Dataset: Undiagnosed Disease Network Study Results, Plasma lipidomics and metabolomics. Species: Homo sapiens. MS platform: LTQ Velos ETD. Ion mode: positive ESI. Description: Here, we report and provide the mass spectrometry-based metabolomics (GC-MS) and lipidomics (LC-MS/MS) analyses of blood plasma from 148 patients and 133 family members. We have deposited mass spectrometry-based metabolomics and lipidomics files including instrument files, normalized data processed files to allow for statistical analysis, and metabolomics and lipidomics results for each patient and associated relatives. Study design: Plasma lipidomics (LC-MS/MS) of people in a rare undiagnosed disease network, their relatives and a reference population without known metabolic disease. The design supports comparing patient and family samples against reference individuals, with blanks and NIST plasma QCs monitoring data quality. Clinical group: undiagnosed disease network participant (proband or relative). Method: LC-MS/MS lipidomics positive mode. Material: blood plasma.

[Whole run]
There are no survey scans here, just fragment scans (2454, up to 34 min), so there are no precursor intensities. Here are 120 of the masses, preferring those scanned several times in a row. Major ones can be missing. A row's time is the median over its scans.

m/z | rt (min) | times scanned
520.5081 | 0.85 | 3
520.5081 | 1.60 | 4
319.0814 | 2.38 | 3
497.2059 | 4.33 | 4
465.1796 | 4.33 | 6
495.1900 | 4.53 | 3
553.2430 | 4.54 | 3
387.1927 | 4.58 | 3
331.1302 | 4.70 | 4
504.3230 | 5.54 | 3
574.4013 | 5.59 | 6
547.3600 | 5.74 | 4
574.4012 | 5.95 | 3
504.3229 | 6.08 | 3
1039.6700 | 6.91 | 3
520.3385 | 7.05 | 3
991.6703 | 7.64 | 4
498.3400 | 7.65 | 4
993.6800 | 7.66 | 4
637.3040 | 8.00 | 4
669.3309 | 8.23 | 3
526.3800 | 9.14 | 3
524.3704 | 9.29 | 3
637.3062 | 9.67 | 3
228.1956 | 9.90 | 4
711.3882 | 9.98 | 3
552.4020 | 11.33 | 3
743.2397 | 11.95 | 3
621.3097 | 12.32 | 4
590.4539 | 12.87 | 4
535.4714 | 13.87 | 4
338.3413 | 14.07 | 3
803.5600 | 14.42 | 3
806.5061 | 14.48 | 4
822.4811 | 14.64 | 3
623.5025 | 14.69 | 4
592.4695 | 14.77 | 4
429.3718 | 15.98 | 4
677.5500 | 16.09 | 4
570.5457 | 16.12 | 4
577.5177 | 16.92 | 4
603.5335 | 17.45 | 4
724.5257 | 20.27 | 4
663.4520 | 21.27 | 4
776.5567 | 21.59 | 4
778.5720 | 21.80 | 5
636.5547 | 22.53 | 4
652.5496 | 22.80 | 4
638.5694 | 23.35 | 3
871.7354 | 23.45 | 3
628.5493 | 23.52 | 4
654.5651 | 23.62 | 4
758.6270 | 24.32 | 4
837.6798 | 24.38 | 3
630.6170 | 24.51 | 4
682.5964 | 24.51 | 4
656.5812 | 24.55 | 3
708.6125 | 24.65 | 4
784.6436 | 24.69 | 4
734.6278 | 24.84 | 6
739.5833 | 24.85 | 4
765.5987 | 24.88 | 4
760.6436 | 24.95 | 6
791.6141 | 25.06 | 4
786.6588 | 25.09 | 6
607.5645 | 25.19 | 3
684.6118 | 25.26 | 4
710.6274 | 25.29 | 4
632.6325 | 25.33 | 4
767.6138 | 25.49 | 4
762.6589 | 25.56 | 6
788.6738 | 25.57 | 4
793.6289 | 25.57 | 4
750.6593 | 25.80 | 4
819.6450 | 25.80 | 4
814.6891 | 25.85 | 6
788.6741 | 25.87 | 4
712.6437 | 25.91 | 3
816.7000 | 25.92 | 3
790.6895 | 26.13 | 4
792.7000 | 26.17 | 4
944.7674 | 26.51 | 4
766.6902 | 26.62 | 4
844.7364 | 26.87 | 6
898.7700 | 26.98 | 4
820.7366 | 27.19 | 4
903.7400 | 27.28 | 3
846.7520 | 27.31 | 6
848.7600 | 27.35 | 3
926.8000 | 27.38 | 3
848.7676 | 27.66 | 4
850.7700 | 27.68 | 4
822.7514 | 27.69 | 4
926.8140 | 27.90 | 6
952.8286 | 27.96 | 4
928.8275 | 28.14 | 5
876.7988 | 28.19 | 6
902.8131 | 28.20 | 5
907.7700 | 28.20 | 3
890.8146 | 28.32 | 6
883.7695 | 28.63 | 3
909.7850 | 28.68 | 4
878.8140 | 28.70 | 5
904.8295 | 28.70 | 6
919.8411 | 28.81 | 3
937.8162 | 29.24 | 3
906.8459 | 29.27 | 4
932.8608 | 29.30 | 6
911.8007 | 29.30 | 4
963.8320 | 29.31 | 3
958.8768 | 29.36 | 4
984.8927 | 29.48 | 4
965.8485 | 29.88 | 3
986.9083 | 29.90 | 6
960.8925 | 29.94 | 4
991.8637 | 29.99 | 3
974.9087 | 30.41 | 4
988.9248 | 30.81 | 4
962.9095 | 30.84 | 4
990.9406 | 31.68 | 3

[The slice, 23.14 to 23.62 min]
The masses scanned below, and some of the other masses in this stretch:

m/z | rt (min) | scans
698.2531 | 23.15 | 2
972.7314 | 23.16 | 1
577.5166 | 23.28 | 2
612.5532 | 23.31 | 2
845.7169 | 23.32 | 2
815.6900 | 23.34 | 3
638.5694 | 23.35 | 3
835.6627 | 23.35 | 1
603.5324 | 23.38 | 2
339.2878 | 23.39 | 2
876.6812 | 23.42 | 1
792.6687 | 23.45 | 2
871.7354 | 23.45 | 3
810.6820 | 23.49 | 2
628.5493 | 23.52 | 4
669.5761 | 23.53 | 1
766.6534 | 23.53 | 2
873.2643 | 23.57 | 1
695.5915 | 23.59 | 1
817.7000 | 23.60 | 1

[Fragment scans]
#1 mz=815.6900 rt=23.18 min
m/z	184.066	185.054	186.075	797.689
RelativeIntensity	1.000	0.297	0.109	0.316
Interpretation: Tentative composition C47H94N2O6P+. The selected precursor is its M+2 isotope peak.

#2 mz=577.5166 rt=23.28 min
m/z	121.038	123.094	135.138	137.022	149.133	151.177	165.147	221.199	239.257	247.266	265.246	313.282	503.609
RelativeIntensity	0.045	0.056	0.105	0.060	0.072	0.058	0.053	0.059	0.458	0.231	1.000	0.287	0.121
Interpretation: Tentative composition C37H69O4+. This scan alone may not settle the call. Some main peaks are unassigned, so the spectrum may be mixed.

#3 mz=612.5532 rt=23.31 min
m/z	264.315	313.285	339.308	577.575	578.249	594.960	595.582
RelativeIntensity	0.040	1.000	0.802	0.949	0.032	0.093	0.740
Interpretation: Ion formula C37H74NO5+; adduct and structure open. This scan alone may not settle the call. Some main peaks are unassigned, so the spectrum may be mixed.

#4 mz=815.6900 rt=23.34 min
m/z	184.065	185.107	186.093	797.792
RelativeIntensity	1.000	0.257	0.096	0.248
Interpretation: Tentatively the lipid SM 42:2;O2 (C47H93N2O6P, [M+H]+). The selected precursor is its M+2 isotope peak.

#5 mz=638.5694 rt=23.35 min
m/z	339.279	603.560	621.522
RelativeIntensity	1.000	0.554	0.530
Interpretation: Tentative composition C39H76NO5+. This scan alone may not settle the call.

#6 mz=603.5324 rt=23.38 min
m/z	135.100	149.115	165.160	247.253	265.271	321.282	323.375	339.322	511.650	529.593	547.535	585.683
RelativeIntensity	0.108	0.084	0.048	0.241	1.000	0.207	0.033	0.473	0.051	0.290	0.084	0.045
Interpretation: Ion formula C39H71O4+; adduct and structure open. This scan alone may not settle the call. Some main peaks are unassigned, so the spectrum may be mixed.

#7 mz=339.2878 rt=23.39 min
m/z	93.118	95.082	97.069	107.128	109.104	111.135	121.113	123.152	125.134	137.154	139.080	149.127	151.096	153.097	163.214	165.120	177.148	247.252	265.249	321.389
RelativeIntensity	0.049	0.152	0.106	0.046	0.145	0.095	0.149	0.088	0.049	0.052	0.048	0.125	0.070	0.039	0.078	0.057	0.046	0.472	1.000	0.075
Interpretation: Tentative composition C21H39O3+. This scan alone may not settle the call. Some main peaks are unassigned, so the spectrum may be mixed.

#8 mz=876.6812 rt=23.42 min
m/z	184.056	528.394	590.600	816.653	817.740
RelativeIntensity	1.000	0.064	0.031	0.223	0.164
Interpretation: Tentative composition C52H95NO7P+. This scan alone may not settle the call.

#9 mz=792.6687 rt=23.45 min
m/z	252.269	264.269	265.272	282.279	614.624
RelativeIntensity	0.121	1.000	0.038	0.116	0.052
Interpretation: Probably HexCer 42:2;O2, C48H91NO8, as [M+H-H2O]+.
Annotated peaks: 614.624: C42H80NO+; 282.279: C18H36NO+; 264.269: C18H34N+; 252.269: C17H34N+

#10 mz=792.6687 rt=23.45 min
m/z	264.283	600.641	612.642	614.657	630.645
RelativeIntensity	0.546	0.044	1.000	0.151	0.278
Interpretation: Tentatively the lipid HexCer 42:2;O2 (C48H91NO8, [M+H-H2O]+). This scan alone may not settle the call.
Annotated peaks: 614.657: C43H84N+; 612.642: C43H82N+; 600.641: C42H82N+

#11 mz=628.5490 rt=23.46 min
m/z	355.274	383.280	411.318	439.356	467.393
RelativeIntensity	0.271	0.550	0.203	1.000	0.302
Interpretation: Ion formula C37H74NO6+; adduct and structure open. This scan alone may not settle the call. Some main peaks are unassigned, so the spectrum may be mixed.

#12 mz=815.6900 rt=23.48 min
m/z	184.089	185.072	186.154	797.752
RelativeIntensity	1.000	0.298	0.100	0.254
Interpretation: Tentatively the lipid SM 42:2;O2 (C47H93N2O6P, [M+H]+). The selected precursor is its M+2 isotope peak.

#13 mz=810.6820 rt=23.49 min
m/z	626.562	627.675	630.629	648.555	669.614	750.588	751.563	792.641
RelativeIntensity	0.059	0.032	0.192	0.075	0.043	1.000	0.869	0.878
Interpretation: Ion formula C48H92NO8+; adduct and structure open. This scan alone may not settle the call. Some main peaks are unassigned, so the spectrum may be mixed.

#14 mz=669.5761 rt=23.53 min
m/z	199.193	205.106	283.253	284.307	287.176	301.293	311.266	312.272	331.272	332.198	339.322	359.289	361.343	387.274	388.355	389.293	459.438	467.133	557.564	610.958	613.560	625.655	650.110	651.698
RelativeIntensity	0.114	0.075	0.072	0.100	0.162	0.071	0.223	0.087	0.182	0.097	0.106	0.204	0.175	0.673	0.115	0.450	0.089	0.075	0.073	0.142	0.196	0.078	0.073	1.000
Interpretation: Ion formula C39H77N2O6+; adduct and structure open. This ion alone may not settle the call.
Annotated peaks: 557.564: C34H73N2O3+; 387.274: C21H39O6+; 361.343: C20H45N2O3+; 359.289: C19H39N2O4+; 287.176: C17H23N2O2+

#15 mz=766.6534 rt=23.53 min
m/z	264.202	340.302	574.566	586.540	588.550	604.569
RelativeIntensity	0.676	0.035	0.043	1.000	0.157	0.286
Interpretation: Ion formula C46H88NO7+; adduct and structure open. This scan alone may not settle the call.

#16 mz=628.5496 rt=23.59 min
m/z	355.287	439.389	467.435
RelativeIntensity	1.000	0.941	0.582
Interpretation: Tentative composition C37H74NO6+.

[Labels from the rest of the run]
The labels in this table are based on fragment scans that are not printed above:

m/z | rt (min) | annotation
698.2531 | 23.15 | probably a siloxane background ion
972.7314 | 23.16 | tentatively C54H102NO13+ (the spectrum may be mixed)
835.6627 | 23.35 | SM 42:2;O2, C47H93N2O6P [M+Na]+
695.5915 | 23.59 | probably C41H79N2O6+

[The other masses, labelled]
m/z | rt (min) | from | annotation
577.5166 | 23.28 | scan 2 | tentatively C37H69O4+ (the spectrum may be mixed)
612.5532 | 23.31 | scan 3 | probably C37H74NO5+ (the spectrum may be mixed)
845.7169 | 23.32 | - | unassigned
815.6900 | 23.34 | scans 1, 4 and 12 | perhaps an isotope peak of C47H94N2O6P+
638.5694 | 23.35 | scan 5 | tentatively C39H76NO5+
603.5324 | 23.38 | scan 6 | probably C39H71O4+ (the spectrum may be mixed)
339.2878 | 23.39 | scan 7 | tentatively C21H39O3+ (the spectrum may be mixed)
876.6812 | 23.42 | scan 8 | tentatively C52H95NO7P+
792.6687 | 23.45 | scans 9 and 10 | likely HexCer 42:2;O2, C48H91NO8 [M+H-H2O]+
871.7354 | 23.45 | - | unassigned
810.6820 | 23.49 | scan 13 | probably C48H92NO8+ (the spectrum may be mixed)
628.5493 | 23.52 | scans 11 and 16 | probably C37H74NO6+ (the spectrum may be mixed)
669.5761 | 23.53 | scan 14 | probably C39H77N2O6+
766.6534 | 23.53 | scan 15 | probably C46H88NO7+
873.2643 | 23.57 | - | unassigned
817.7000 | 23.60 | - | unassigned